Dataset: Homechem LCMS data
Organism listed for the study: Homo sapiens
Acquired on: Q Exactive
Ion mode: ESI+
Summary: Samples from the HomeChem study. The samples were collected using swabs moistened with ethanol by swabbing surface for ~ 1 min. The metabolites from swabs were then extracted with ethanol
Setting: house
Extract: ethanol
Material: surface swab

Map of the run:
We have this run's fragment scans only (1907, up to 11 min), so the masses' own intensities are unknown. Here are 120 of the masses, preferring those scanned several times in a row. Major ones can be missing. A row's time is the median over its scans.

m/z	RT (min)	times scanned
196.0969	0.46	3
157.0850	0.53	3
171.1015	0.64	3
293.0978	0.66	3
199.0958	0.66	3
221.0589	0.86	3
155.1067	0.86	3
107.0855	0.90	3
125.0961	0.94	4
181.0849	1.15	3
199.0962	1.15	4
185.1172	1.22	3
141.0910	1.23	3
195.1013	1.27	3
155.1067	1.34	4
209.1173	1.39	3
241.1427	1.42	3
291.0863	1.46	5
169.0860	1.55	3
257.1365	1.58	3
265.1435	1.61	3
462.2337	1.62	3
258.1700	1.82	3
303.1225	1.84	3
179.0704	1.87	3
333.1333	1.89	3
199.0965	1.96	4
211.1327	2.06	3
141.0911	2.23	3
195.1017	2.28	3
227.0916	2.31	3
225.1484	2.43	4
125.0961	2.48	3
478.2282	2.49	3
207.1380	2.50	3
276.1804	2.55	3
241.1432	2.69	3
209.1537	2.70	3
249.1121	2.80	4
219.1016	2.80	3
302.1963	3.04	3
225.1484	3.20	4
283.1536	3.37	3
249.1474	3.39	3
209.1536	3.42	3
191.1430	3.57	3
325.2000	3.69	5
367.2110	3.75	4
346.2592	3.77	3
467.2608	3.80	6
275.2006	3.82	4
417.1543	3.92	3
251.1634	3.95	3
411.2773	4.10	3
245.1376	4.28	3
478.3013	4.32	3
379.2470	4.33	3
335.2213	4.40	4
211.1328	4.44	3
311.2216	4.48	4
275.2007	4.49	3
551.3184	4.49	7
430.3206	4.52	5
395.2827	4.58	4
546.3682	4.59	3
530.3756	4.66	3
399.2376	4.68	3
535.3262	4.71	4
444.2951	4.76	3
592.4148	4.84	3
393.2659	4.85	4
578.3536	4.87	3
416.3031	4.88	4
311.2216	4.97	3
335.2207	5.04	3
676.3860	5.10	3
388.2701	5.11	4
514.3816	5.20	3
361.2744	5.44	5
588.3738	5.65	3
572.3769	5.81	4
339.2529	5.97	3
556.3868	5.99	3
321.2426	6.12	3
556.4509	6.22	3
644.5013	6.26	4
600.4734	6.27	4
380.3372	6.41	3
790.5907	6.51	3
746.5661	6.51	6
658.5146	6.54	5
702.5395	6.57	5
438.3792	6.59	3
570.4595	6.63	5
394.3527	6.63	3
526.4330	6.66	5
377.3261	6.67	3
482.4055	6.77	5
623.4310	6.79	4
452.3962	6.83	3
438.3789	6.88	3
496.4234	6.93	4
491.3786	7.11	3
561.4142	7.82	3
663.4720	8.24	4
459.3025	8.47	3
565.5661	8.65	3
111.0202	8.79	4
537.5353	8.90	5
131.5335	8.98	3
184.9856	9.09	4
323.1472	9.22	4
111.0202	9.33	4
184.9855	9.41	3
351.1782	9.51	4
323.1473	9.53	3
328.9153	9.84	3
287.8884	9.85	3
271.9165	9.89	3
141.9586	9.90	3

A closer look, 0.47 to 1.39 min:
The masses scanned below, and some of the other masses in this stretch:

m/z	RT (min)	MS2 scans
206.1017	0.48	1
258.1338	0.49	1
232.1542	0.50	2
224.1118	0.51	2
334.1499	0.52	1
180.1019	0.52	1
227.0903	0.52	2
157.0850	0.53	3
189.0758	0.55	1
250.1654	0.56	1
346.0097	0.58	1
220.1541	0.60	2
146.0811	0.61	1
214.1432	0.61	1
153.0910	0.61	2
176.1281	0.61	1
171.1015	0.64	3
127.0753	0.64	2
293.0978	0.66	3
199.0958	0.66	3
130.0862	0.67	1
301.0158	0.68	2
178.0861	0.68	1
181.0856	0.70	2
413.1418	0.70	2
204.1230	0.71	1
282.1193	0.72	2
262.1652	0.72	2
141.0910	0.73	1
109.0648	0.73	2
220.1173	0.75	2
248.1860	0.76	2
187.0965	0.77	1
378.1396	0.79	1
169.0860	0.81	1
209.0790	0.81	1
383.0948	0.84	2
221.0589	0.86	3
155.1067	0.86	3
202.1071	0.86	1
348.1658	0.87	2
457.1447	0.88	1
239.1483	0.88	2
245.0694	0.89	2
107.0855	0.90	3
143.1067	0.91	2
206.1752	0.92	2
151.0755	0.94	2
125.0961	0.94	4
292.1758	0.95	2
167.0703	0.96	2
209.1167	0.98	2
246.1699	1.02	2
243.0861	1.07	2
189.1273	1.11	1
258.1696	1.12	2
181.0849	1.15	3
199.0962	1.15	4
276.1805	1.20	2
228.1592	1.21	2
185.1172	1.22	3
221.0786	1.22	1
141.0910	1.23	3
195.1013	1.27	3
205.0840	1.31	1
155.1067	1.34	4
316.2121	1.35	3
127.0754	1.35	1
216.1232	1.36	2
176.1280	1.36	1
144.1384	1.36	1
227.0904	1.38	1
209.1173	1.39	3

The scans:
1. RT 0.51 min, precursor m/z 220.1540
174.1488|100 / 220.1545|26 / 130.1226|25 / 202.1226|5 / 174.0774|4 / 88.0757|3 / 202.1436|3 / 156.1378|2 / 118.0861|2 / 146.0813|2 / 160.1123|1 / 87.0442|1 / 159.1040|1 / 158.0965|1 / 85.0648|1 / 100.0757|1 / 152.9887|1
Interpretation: C10H22NO4+; most likely C10H21NO4 as [M+H]+. No structure assigned. (p = 1.00).
Peak formulas, by exact mass:
- m/z 130.1226 C7H16NO+ loss of C3H6O3
- m/z 174.1488 C9H20NO2+ loss of CH2O2
- m/z 220.1545 C10H22NO4+ (precursor)
Structure candidates for C10H21NO4 [M+H]+, most likely first:
- CC(C)CC(C(=O)O)N(CCO)CCO (in silico) 0.14
- CCC(C)C(C(=O)O)N(CCO)CCO (in silico) 0.05
- none of these 0.81

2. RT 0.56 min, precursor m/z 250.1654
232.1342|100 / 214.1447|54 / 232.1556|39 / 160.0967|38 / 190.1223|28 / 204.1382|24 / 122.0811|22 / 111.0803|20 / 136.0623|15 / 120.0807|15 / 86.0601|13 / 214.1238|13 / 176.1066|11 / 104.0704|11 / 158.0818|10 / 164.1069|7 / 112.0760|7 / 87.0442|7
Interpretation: The ion is C11H24NO5+. Another ion of the same compound would help confirm this.

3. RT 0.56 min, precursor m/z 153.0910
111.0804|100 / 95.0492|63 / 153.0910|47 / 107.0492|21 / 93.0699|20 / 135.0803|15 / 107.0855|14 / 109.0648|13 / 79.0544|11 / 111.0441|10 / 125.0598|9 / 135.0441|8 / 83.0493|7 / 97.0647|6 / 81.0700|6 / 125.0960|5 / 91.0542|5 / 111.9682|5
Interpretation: The ion is C9H13O2+. (p = 1.00).
Peak formulas, by exact mass:
- m/z 79.0544 C6H7+ loss of C3H6O2
- m/z 81.0700 C6H9+ loss of C3H4O2
- m/z 83.0493 C5H7O+ loss of C4H6O
- m/z 91.0542 C7H7+ loss of C2H6O2
- m/z 93.0699 C7H9+ loss of C2H4O2
- m/z 95.0492 C6H7O+ loss of C3H6O
- m/z 97.0647 C6H9O+ loss of C3H4O
- m/z 107.0492 C7H7O+ loss of C2H6O
- m/z 107.0855 C8H11+ loss of CH2O2
- m/z 109.0648 C7H9O+ loss of C2H4O
- m/z 111.0441 C6H7O2+ loss of C3H6
- m/z 111.0804 C7H11O+ loss of C2H2O
- m/z 125.0598 C7H9O2+ loss of C2H4
- m/z 153.0910 C9H13O2+ (precursor)

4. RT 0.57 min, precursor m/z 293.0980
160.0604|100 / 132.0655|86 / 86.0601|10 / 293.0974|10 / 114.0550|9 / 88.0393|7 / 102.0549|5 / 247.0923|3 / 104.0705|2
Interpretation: Neutral formula C10H16N2O8 ([M+H]+); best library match EDTA, SMILES O=C(O)CN(CCN(CC(=O)O)CC(=O)O)CC(=O)O.
Peak formulas, by exact mass:
- m/z 86.0601 C4H8NO+
- m/z 88.0393 C3H6NO2+
- m/z 102.0549 C4H8NO2+
- m/z 104.0705 C4H10NO2+
- m/z 114.0550 C5H8NO2+
- m/z 132.0655 C5H10NO3+
- m/z 160.0604 C6H10NO4+
- m/z 247.0923 C9H15N2O6+ loss of CH2O2
- m/z 293.0974 C10H17N2O8+ (precursor)

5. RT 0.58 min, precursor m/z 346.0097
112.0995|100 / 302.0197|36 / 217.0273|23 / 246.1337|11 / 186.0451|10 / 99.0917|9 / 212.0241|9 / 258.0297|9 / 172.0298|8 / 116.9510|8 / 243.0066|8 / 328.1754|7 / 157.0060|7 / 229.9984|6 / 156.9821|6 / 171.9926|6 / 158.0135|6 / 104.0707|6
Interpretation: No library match. No confident formula. Precursor loses CO2 to 302.0197. Low-mass fragments fit 104.0707 C4H10NO2+, 99.0917 C5H11N2+.

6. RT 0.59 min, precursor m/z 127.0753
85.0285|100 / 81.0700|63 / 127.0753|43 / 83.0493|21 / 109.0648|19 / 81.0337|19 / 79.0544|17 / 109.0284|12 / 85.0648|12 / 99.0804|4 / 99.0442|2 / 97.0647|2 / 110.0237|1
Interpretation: The ion is C7H11O2+. (p = 1.00).
Peak formulas, by exact mass:
- m/z 79.0544 C6H7+ loss of CH4O2
- m/z 81.0337 C5H5O+ loss of C2H6O
- m/z 81.0700 C6H9+ loss of CH2O2
- m/z 83.0493 C5H7O+ loss of C2H4O
- m/z 85.0285 C4H5O2+ loss of C3H6
- m/z 85.0648 C5H9O+ loss of C2H2O
- m/z 99.0804 C6H11O+ loss of CO
- m/z 109.0648 C7H9O+ loss of H2O
- m/z 127.0753 C7H11O2+ (precursor)

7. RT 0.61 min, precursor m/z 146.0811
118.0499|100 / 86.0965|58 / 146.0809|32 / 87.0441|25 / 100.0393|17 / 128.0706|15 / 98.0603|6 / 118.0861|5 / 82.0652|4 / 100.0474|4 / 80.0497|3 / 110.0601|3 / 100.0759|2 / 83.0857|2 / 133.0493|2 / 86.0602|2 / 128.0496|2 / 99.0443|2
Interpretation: The ion is C6H12NO3+. (p = 1.00).
Peak formulas, by exact mass:
- m/z 82.0652 C5H8N+ loss of CH2O2 + H2O
- m/z 87.0441 C4H7O2+ loss of C2H5NO
- m/z 98.0603 C5H8NO+ loss of CH4O2
- m/z 100.0393 C4H6NO2+ loss of C2H6O
- m/z 118.0499 C4H8NO3+ loss of C2H4
- m/z 118.0861 C5H12NO2+ loss of CO
- m/z 128.0706 C6H10NO2+ loss of H2O
- m/z 146.0809 C6H12NO3+ (precursor)

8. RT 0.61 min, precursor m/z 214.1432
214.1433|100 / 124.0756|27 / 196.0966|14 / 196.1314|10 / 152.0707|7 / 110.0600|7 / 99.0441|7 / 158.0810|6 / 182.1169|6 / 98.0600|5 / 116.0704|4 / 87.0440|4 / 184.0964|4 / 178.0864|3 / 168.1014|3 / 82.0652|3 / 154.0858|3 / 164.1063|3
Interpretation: Best ion formula, uncertain: C11H20NO3+. (p = 0.57).
Peak formulas, by exact mass:
- m/z 82.0652 C5H8N+
- m/z 87.0440 C4H7O2+
- m/z 98.0600 C5H8NO+
- m/z 99.0441 C5H7O2+
- m/z 110.0600 C6H8NO+
- m/z 116.0704 C5H10NO2+ loss of C6H10O
- m/z 124.0756 C7H10NO+ loss of C4H10O2
- m/z 152.0707 C8H10NO2+
- m/z 154.0858 C8H12NO2+ loss of C3H8O
- m/z 158.0810 C7H12NO3+ loss of C4H8
- m/z 164.1063 C10H14NO+
- m/z 168.1014 C9H14NO2+ loss of C2H6O
- m/z 182.1169 C10H16NO2+ loss of CH4O
- m/z 184.0964 C9H14NO3+ loss of C2H6
- m/z 214.1433 C11H20NO3+ (precursor)

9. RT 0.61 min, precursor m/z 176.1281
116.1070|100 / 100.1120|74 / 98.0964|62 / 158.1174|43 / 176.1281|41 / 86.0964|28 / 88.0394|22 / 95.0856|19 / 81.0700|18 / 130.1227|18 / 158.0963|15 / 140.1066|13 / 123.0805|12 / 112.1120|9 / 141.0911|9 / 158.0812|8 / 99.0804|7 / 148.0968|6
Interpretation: C8H18NO3+; most likely C8H17NO3 as [M+H]+. No structure assigned. (p = 0.93).
Peak formulas, by exact mass:
- m/z 81.0700 C6H9+
- m/z 86.0964 C5H12N+ loss of C3H6O3
- m/z 88.0394 C3H6NO2+ loss of C5H12O
- m/z 95.0856 C7H11+
- m/z 98.0964 C6H12N+ loss of C2H6O3
- m/z 99.0804 C6H11O+ loss of C2H7NO2
- m/z 100.1120 C6H14N+ loss of C2H4O3
- m/z 112.1120 C7H14N+ loss of CH2O2 + H2O
- m/z 116.1070 C6H14NO+ loss of C2H4O2
- m/z 130.1227 C7H16NO+ loss of CH2O2
- m/z 140.1066 C8H14NO+ loss of 2 H2O
- m/z 141.0911 C8H13O2+ loss of H2O + NH3
- m/z 148.0968 C6H14NO3+ loss of C2H4
- m/z 158.1174 C8H16NO2+ loss of H2O
- m/z 176.1281 C8H18NO3+ (precursor)

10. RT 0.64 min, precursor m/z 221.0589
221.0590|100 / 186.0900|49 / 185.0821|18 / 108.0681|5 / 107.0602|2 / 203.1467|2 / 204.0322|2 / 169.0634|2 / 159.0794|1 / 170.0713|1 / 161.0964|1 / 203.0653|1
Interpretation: The ion is C10H10ClN4+. (p = 1.00).
Peak formulas, by exact mass:
- m/z 107.0602 C6H7N2+
- m/z 108.0681 C6H8N2+•
- m/z 185.0821 C10H9N4+ loss of HCl
- m/z 186.0900 C10H10N4+•
- m/z 204.0322 C10H7ClN3+ loss of NH3
- m/z 221.0590 C10H10ClN4+ (precursor)

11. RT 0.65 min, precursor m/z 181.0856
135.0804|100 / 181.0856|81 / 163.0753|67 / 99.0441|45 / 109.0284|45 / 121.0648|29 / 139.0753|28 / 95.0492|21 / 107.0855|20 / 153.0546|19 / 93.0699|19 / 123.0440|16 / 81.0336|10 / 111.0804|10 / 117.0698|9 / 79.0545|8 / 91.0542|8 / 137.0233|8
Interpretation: The ion is C10H13O3+. (p = 1.00).
Peak formulas, by exact mass:
- m/z 79.0545 C6H7+
- m/z 81.0336 C5H5O+
- m/z 91.0542 C7H7+ loss of C3H6O3
- m/z 93.0699 C7H9+ loss of C3H4O3
- m/z 95.0492 C6H7O+ loss of C4H6O2
- m/z 99.0441 C5H7O2+ loss of C5H6O
- m/z 107.0855 C8H11+ loss of C2H2O3
- m/z 109.0284 C6H5O2+ loss of C4H8O
- m/z 111.0804 C7H11O+ loss of C3H2O2
- m/z 117.0698 C9H9+ loss of CH2O2 + H2O
- m/z 121.0648 C8H9O+ loss of C2H4O2
- m/z 123.0440 C7H7O2+ loss of C3H6O
- m/z 137.0233 C7H5O3+ loss of C3H8
- m/z 139.0753 C8H11O2+ loss of C2H2O
- m/z 153.0546 C8H9O3+ loss of C2H4
- m/z 163.0753 C10H11O2+ loss of H2O
- m/z 181.0856 C10H13O3+ (precursor)

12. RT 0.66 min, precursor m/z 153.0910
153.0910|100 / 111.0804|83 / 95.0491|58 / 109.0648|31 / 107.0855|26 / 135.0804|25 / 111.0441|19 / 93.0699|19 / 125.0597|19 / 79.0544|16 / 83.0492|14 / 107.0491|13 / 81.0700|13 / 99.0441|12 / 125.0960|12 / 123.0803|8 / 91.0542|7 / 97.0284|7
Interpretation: The ion is C9H13O2+. (p = 1.00).
Peak formulas, by exact mass:
- m/z 79.0544 C6H7+ loss of C3H6O2
- m/z 81.0700 C6H9+ loss of C3H4O2
- m/z 83.0492 C5H7O+ loss of C4H6O
- m/z 91.0542 C7H7+ loss of C2H6O2
- m/z 93.0699 C7H9+ loss of C2H4O2
- m/z 95.0491 C6H7O+ loss of C3H6O
- m/z 97.0284 C5H5O2+ loss of C4H8
- m/z 99.0441 C5H7O2+ loss of C4H6
- m/z 107.0491 C7H7O+ loss of C2H6O
- m/z 107.0855 C8H11+ loss of CH2O2
- m/z 109.0648 C7H9O+ loss of C2H4O
- m/z 111.0441 C6H7O2+ loss of C3H6
- m/z 111.0804 C7H11O+ loss of C2H2O
- m/z 125.0597 C7H9O2+ loss of C2H4
- m/z 153.0910 C9H13O2+ (precursor)

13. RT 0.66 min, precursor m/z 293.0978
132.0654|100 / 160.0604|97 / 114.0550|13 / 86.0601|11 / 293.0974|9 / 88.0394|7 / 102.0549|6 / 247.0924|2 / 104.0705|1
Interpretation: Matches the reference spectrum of EDTA. Formula C10H16N2O8, ion [M+H]+, structure O=C(O)CN(CCN(CC(=O)O)CC(=O)O)CC(=O)O.
Peak formulas, by exact mass:
- m/z 86.0601 C4H8NO+
- m/z 88.0394 C3H6NO2+
- m/z 102.0549 C4H8NO2+
- m/z 104.0705 C4H10NO2+
- m/z 114.0550 C5H8NO2+
- m/z 132.0654 C5H10NO3+
- m/z 160.0604 C6H10NO4+
- m/z 247.0924 C9H15N2O6+ loss of CH2O2
- m/z 293.0974 C10H17N2O8+ (precursor)

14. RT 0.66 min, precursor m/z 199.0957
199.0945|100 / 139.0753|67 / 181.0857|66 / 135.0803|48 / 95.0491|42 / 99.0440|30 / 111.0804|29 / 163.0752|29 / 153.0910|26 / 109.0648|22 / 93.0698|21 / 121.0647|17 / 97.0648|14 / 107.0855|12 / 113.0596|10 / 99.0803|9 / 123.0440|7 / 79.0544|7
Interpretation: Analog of 7,8-dihydroxy-3,5,7-trimethyl-8,8a-dihydro-1H-isochromen-6(7H)-one (CC1=CC2=C(C)C(=O)C(C)(O)C(O)C2CO1); mass difference -26.0157, -C2H2. So [M+H]+ of C10H14O4. The formula is firmer than the structure.
Peak formulas, by exact mass:
- m/z 79.0544 C6H7+
- m/z 93.0698 C7H9+
- m/z 95.0491 C6H7O+
- m/z 97.0648 C6H9O+
- m/z 107.0855 C8H11+ loss of C2H4O4
- m/z 109.0648 C7H9O+ loss of C3H6O3
- m/z 111.0804 C7H11O+ loss of C3H4O3
- m/z 121.0647 C8H9O+ loss of C2H6O3
- m/z 123.0440 C7H7O2+ loss of C3H8O2
- m/z 139.0753 C8H11O2+ loss of C2H4O2
- m/z 153.0910 C9H13O2+ loss of CH2O2
- m/z 163.0752 C10H11O2+ loss of 2 H2O
- m/z 181.0857 C10H13O3+ loss of H2O
- m/z 199.0945 C10H15O4+ (precursor)

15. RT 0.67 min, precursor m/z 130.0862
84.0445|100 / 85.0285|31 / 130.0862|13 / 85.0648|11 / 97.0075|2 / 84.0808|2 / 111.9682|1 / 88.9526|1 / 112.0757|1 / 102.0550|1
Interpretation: The ion is C6H12NO2+. (p = 1.00).
Peak formulas, by exact mass:
- m/z 84.0445 C4H6NO+ loss of C2H6O
- m/z 85.0285 C4H5O2+ loss of C2H7N
- m/z 85.0648 C5H9O+ loss of CH3NO
- m/z 130.0862 C6H12NO2+ (precursor)

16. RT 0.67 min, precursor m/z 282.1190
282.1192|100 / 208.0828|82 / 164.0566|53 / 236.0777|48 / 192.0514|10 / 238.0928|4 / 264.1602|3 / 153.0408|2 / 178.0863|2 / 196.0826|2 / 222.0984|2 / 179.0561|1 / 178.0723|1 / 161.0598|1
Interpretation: C11H16N5O4+; most likely C11H15N5O4 as [M+H]+. No structure assigned. (p = 0.95).
Peak formulas, by exact mass:
- m/z 164.0566 C6H6N5O+
- m/z 192.0514 C7H6N5O2+ loss of C4H10O2
- m/z 208.0828 C8H10N5O2+ loss of C3H6O2
- m/z 236.0777 C9H10N5O3+ loss of C2H6O
- m/z 238.0928 C9H12N5O3+ loss of C2H4O
- m/z 282.1192 C11H16N5O4+ (precursor)

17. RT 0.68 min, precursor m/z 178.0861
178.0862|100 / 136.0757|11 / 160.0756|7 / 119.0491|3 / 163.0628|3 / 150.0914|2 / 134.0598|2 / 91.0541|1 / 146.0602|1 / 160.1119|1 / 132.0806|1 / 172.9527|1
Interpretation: C10H12NO2+; most likely C10H11NO2 as [M+H]+. No structure assigned. (p = 0.90).
Peak formulas, by exact mass:
- m/z 91.0541 C7H7+ loss of C3H5NO2
- m/z 119.0491 C8H7O+ loss of C2H5NO
- m/z 132.0806 C9H10N+ loss of CH2O2
- m/z 134.0598 C8H8NO+ loss of C2H4O
- m/z 136.0757 C8H10NO+ loss of C2H2O
- m/z 146.0602 C9H8NO+ loss of CH4O
- m/z 150.0914 C9H12NO+ loss of CO
- m/z 160.0756 C10H10NO+ loss of H2O
- m/z 163.0628 C9H9NO2+•
- m/z 178.0862 C10H12NO2+ (precursor)
Structure candidates for C10H11NO2 [M+H]+, most likely first:
- 5-Hydroxytryptophol, OCCc1c[nH]c2ccc(O)cc12 0.14
- none of these 0.86

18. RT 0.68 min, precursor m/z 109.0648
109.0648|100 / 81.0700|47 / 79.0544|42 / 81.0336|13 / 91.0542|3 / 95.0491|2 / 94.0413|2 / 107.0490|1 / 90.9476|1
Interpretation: The ion is C7H9O+. (p = 1.00).
Peak formulas, by exact mass:
- m/z 79.0544 C6H7+ loss of CH2O
- m/z 81.0336 C5H5O+ loss of C2H4
- m/z 81.0700 C6H9+ loss of CO
- m/z 91.0542 C7H7+ loss of H2O
- m/z 95.0491 C6H7O+ loss of CH2
- m/z 109.0648 C7H9O+ (precursor)

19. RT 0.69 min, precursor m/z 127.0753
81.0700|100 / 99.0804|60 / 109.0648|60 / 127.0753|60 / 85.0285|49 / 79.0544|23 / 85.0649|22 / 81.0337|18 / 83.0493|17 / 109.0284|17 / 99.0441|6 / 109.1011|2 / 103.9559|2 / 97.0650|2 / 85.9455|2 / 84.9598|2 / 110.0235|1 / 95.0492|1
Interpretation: The ion is C7H11O2+. (p = 1.00).
Peak formulas, by exact mass:
- m/z 79.0544 C6H7+ loss of CH4O2
- m/z 81.0337 C5H5O+ loss of C2H6O
- m/z 81.0700 C6H9+ loss of CH2O2
- m/z 83.0493 C5H7O+ loss of C2H4O
- m/z 85.0285 C4H5O2+ loss of C3H6
- m/z 85.0649 C5H9O+ loss of C2H2O
- m/z 99.0441 C5H7O2+ loss of C2H4
- m/z 99.0804 C6H11O+ loss of CO
- m/z 109.0648 C7H9O+ loss of H2O
- m/z 127.0753 C7H11O2+ (precursor)

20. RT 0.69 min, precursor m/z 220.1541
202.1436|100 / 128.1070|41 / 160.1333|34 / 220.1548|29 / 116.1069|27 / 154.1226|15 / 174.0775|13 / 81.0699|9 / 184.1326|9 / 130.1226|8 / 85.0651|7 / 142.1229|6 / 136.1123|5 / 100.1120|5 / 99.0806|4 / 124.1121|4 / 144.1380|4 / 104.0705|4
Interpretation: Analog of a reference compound (CCCCNC(C=O)C(O)C(O)C(O)CO); mass difference -15.9949, -O. Formula C10H21NO4, [M+H]+. The formula is firmer than the structure.
Peak formulas, by exact mass:
- m/z 100.1120 C6H14N+
- m/z 116.1069 C6H14NO+
- m/z 124.1121 C8H14N+
- m/z 128.1070 C7H14NO+ loss of C3H8O3
- m/z 130.1226 C7H16NO+ loss of C3H6O3
- m/z 136.1123 C9H14N+
- m/z 142.1229 C8H16NO+ loss of C2H6O3
- m/z 154.1226 C9H16NO+
- m/z 184.1326 C10H18NO2+ loss of 2 H2O
- m/z 202.1436 C10H20NO3+ loss of H2O
- m/z 220.1548 C10H22NO4+ (precursor)

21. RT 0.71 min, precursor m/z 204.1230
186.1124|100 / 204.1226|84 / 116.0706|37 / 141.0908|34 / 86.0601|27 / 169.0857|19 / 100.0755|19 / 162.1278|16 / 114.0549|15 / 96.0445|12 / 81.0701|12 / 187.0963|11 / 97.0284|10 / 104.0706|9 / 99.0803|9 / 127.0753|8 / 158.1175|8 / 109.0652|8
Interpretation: The ion is C9H18NO4+. (p = 0.99).
Peak formulas, by exact mass:
- m/z 81.0701 C6H9+
- m/z 86.0601 C4H8NO+
- m/z 96.0445 C5H6NO+
- m/z 97.0284 C5H5O2+
- m/z 99.0803 C6H11O+
- m/z 100.0755 C5H10NO+
- m/z 104.0706 C4H10NO2+
- m/z 109.0652 C7H9O+
- m/z 114.0549 C5H8NO2+ loss of C4H10O2
- m/z 116.0706 C5H10NO2+ loss of C4H8O2
- m/z 127.0753 C7H11O2+ loss of C2H7NO2
- m/z 141.0908 C8H13O2+ loss of CH5NO2
- m/z 158.1175 C8H16NO2+ loss of CH2O2
- m/z 169.0857 C9H13O3+ loss of H2O + NH3
- m/z 186.1124 C9H16NO3+ loss of H2O
- m/z 187.0963 C9H15O4+ loss of NH3
- m/z 204.1226 C9H18NO4+ (precursor)

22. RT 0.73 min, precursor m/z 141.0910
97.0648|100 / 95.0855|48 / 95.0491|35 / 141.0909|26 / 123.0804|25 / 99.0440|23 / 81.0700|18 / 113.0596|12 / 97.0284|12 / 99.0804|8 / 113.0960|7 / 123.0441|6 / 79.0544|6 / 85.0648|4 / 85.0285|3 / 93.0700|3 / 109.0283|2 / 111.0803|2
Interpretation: The ion is C8H13O2+. (p = 1.00).
Peak formulas, by exact mass:
- m/z 79.0544 C6H7+ loss of C2H6O2
- m/z 81.0700 C6H9+ loss of C2H4O2
- m/z 85.0648 C5H9O+ loss of C3H4O
- m/z 95.0491 C6H7O+ loss of C2H6O
- m/z 95.0855 C7H11+ loss of CH2O2
- m/z 97.0284 C5H5O2+ loss of C3H8
- m/z 97.0648 C6H9O+ loss of C2H4O
- m/z 99.0440 C5H7O2+ loss of C3H6
- m/z 99.0804 C6H11O+ loss of C2H2O
- m/z 113.0596 C6H9O2+ loss of C2H4
- m/z 113.0960 C7H13O+ loss of CO
- m/z 141.0909 C8H13O2+ (precursor)

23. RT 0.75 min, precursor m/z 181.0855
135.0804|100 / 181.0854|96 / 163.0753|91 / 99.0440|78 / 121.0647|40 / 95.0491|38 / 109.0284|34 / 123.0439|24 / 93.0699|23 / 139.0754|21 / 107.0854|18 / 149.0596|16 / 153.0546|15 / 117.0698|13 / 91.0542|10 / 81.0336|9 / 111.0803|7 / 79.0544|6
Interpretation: Comes out with scan 14, and the two masses fit one molecule, C10H14O4, as [M+H]+ there and [M+H-H2O]+ here. That would make the ion C10H13O3+.
Peak formulas, by exact mass:
- m/z 79.0544 C6H7+
- m/z 81.0336 C5H5O+
- m/z 91.0542 C7H7+ loss of C3H6O3
- m/z 93.0699 C7H9+ loss of C3H4O3
- m/z 95.0491 C6H7O+ loss of C4H6O2
- m/z 99.0440 C5H7O2+ loss of C5H6O
- m/z 107.0854 C8H11+ loss of C2H2O3
- m/z 109.0284 C6H5O2+ loss of C4H8O
- m/z 111.0803 C7H11O+ loss of C3H2O2
- m/z 117.0698 C9H9+ loss of CH2O2 + H2O
- m/z 121.0647 C8H9O+ loss of C2H4O2
- m/z 123.0439 C7H7O2+ loss of C3H6O
- m/z 139.0754 C8H11O2+ loss of C2H2O
- m/z 149.0596 C9H9O2+ loss of CH4O
- m/z 153.0546 C8H9O3+ loss of C2H4
- m/z 163.0753 C10H11O2+ loss of H2O
- m/z 181.0854 C10H13O3+ (precursor)

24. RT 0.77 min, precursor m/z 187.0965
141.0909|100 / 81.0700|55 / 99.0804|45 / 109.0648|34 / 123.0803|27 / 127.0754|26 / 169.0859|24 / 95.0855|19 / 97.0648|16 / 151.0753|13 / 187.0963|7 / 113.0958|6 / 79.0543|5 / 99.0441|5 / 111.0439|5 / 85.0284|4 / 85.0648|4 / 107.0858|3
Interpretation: C9H15O4+; most likely C9H14O4 as [M+H]+. No structure assigned. (p = 0.96).
Peak formulas, by exact mass:
- m/z 79.0543 C6H7+
- m/z 81.0700 C6H9+
- m/z 95.0855 C7H11+ loss of C2H4O4
- m/z 97.0648 C6H9O+ loss of C3H6O3
- m/z 99.0441 C5H7O2+ loss of C4H8O2
- m/z 99.0804 C6H11O+ loss of C3H4O3
- m/z 109.0648 C7H9O+ loss of C2H6O3
- m/z 111.0439 C6H7O2+ loss of C3H8O2
- m/z 113.0958 C7H13O+ loss of C2H2O3
- m/z 127.0754 C7H11O2+ loss of C2H4O2
- m/z 141.0909 C8H13O2+ loss of CH2O2
- m/z 151.0753 C9H11O2+ loss of 2 H2O
- m/z 169.0859 C9H13O3+ loss of H2O
- m/z 187.0963 C9H15O4+ (precursor)

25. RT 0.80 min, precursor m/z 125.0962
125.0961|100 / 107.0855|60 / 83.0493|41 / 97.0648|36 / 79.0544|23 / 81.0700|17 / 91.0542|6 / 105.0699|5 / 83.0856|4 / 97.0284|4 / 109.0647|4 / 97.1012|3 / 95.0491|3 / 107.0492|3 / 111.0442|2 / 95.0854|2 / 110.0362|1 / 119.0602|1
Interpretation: The ion is C8H13O+. (p = 1.00). Likely class: Organooxygen compounds. May be an in-source fragment.
Peak formulas, by exact mass:
- m/z 79.0544 C6H7+ loss of C2H6O
- m/z 81.0700 C6H9+ loss of C2H4O
- m/z 83.0493 C5H7O+ loss of C3H6
- m/z 83.0856 C6H11+ loss of C2H2O
- m/z 91.0542 C7H7+
- m/z 95.0491 C6H7O+ loss of C2H6
- m/z 97.0648 C6H9O+ loss of C2H4
- m/z 97.1012 C7H13+ loss of CO
- m/z 107.0855 C8H11+ loss of H2O
- m/z 109.0647 C7H9O+ loss of CH4

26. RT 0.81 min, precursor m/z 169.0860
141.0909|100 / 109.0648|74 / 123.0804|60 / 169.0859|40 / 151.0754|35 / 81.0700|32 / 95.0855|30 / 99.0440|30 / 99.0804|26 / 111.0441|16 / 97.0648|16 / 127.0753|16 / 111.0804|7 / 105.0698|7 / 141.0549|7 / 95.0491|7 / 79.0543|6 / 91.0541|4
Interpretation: Appears at about the same time as scan 24, and together they fit one molecule, C9H14O4, as [M+H]+ there and [M+H-H2O]+ here. That would make the ion C9H13O3+.
Peak formulas, by exact mass:
- m/z 79.0543 C6H7+ loss of C3H6O3
- m/z 81.0700 C6H9+ loss of C3H4O3
- m/z 91.0541 C7H7+ loss of C2H6O3
- m/z 95.0491 C6H7O+ loss of C3H6O2
- m/z 95.0855 C7H11+ loss of C2H2O3
- m/z 97.0648 C6H9O+ loss of C3H4O2
- m/z 99.0440 C5H7O2+ loss of C4H6O
- m/z 99.0804 C6H11O+ loss of C3H2O2
- m/z 105.0698 C8H9+ loss of CH2O2 + H2O
- m/z 109.0648 C7H9O+ loss of C2H4O2
- m/z 111.0441 C6H7O2+ loss of C3H6O
- m/z 111.0804 C7H11O+ loss of C2H2O2
- m/z 127.0753 C7H11O2+ loss of C2H2O
- m/z 141.0549 C7H9O3+ loss of C2H4
- m/z 141.0909 C8H13O2+ loss of CO
- m/z 151.0754 C9H11O2+ loss of H2O
- m/z 169.0859 C9H13O3+ (precursor)

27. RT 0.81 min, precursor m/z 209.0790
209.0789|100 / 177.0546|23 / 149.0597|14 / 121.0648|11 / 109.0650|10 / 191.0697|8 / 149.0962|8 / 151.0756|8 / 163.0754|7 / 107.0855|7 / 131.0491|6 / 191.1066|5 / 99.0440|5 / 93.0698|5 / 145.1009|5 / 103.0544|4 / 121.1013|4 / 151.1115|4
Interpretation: Appears at about the same time as scan 24, and the two masses fit one molecule, C9H14O4, as [M+H]+ there and [M+Na]+ here. The ion is then C9H14NaO4+.
Peak formulas, by exact mass:
- m/z 93.0698 C7H9+
- m/z 99.0440 C5H7O2+
- m/z 103.0544 C8H7+
- m/z 107.0855 C8H11+
- m/z 109.0650 C7H9O+
- m/z 121.0648 C8H9O+
- m/z 131.0491 C9H7O+
- m/z 149.0597 C9H9O2+
- m/z 151.0756 C9H11O2+
- m/z 209.0789 C9H14NaO4+ (precursor)

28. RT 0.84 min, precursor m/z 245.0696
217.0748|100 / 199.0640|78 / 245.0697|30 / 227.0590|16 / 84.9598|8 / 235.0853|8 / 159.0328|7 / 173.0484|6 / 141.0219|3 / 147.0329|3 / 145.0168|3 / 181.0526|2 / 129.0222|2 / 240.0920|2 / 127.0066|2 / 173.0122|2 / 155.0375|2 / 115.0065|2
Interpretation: Likely metal adduct ion. (p = 0.85)

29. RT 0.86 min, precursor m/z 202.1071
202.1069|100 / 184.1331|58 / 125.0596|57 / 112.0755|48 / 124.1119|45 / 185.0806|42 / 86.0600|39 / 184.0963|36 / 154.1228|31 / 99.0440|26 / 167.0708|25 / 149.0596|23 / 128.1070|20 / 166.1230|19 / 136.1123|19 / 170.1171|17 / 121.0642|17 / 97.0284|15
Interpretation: The ion is C9H16NO4+. (p = 0.98).
Peak formulas, by exact mass:
- m/z 86.0600 C4H8NO+
- m/z 97.0284 C5H5O2+
- m/z 99.0440 C5H7O2+
- m/z 112.0755 C6H10NO+ loss of C3H6O3
- m/z 121.0642 C8H9O+
- m/z 124.1119 C8H14N+ loss of CH2O4
- m/z 125.0596 C7H9O2+ loss of C2H7NO2
- m/z 128.1070 C7H14NO+ loss of C2H2O3
- m/z 149.0596 C9H9O2+ loss of 2 H2O + NH3
- m/z 167.0708 C9H11O3+ loss of H2O + NH3
- m/z 184.0963 C9H14NO3+ loss of H2O
- m/z 185.0806 C9H13O4+ loss of NH3
- m/z 202.1069 C9H16NO4+ (precursor)
Structure candidates for C9H15NO4 [M+H]+, most likely first:
- 4-(4-oxopentanoylamino)butanoic acid, CC(=O)CCC(=O)NCCCC(=O)O 0.35
- none of these 0.65

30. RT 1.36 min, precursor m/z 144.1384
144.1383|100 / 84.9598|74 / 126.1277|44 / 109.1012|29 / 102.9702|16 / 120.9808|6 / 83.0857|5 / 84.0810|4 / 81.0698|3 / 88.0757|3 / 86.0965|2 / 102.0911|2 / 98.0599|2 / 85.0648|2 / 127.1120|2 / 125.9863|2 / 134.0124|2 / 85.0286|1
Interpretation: C8H18NO+; most likely C8H17NO as [M+H]+. No structure assigned.

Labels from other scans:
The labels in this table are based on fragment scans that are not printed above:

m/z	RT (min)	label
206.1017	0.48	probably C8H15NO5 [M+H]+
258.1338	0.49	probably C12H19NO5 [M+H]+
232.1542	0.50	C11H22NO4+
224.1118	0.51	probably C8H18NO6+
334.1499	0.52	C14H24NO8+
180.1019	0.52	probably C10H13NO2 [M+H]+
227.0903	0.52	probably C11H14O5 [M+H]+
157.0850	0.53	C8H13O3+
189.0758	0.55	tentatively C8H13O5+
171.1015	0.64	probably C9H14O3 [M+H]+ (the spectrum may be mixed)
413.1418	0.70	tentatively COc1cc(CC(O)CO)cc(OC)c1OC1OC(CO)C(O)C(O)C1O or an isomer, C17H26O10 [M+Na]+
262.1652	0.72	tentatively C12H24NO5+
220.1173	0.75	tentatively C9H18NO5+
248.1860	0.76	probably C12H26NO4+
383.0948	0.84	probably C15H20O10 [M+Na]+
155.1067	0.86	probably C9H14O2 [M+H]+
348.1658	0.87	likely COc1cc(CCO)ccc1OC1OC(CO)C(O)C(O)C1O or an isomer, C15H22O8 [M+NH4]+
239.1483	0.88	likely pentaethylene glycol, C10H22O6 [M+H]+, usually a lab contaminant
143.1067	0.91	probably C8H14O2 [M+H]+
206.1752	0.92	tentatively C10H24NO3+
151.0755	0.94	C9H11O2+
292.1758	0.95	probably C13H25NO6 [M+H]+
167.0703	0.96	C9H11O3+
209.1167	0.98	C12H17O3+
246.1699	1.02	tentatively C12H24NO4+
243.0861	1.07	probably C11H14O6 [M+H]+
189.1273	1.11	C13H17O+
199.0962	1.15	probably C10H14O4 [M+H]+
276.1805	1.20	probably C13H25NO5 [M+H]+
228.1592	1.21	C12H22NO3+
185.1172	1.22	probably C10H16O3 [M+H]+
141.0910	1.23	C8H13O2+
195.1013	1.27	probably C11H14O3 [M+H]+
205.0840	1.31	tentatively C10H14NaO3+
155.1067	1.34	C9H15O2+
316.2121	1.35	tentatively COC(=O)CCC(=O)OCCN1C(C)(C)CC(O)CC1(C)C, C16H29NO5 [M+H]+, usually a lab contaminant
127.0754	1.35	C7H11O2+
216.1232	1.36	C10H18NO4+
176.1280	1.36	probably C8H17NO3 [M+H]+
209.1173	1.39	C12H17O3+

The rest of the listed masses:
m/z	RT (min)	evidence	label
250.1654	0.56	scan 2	probably C11H24NO5+
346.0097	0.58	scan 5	unlabelled
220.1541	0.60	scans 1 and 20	probably C10H21NO4 [M+H]+
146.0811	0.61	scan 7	C6H12NO3+
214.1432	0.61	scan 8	tentatively C11H20NO3+
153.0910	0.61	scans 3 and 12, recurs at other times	C9H13O2+ (perhaps background, or a peak's tail)
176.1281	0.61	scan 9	probably C8H17NO3 [M+H]+
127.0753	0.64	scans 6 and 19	C7H11O2+
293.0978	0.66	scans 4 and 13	putatively EDTA, C10H16N2O8 [M+H]+, usually a lab contaminant
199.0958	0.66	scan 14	probably C10H14O4 [M+H]+
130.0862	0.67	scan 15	C6H12NO2+
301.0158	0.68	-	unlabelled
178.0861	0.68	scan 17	probably C10H11NO2 [M+H]+
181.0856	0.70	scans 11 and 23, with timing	probably [M+H-H2O]+ of the molecule that gives 199.0958 (C10H14O4)
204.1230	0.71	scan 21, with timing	probably [M+NH4]+ of the molecule that gives 187.0965 (C9H14O4)
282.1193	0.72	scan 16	probably C11H15N5O4 [M+H]+
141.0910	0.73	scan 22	C8H13O2+
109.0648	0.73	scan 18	C7H9O+
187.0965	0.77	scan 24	probably C9H14O4 [M+H]+
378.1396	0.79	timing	probably [M+NH4]+ of the molecule that gives 383.0948 (C15H20O10)
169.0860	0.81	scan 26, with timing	probably [M+H-H2O]+ of the molecule that gives 187.0965 (C9H14O4)
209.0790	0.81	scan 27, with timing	probably [M+Na]+ of the molecule that gives 187.0965 (C9H14O4)
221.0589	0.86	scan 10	C10H10ClN4+
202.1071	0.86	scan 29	C9H16NO4+
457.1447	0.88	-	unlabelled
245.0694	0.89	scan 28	probably a metal adduct ion
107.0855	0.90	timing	probably [M+H-2H2O]+ of the molecule that gives 143.1067 (C8H14O2)
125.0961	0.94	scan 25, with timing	probably [M+H-H2O]+ of the molecule that gives 143.1067 (C8H14O2)
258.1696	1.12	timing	probably [M+H-H2O]+ of the molecule that gives 276.1805 (C13H25NO5)
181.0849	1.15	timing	probably [M+H-H2O]+ of the molecule that gives 199.0962 (C10H14O4)
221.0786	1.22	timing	probably [M+Na]+ of the molecule that gives 199.0962 (C10H14O4)
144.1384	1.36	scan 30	probably C8H17NO [M+H]+
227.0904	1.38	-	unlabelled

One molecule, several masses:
- At 0.66 min, 2 masses probably come from one molecule, C10H14O4: 199.0958 [M+H]+ and 181.0856 [M+H-H2O]+.
- At 0.77 min, 4 masses probably come from one molecule, C9H14O4: 187.0965 [M+H]+, 209.0790 [M+Na]+, 204.1230 [M+NH4]+ and 169.0860 [M+H-H2O]+.
- At 0.84 min, 2 masses probably come from one molecule, C15H20O10: 383.0948 [M+Na]+ and 378.1396 [M+NH4]+.
- At 0.91 min, 3 masses probably come from one molecule, C8H14O2: 143.1067 [M+H]+, 125.0961 [M+H-H2O]+ and 107.0855 [M+H-2H2O]+.
- At 1.15 min, 3 masses probably come from one molecule, C10H14O4: 199.0962 [M+H]+, 221.0786 [M+Na]+ and 181.0849 [M+H-H2O]+.
- At 1.20 min, 2 masses probably come from one molecule, C13H25NO5: 276.1805 [M+H]+ and 258.1696 [M+H-H2O]+.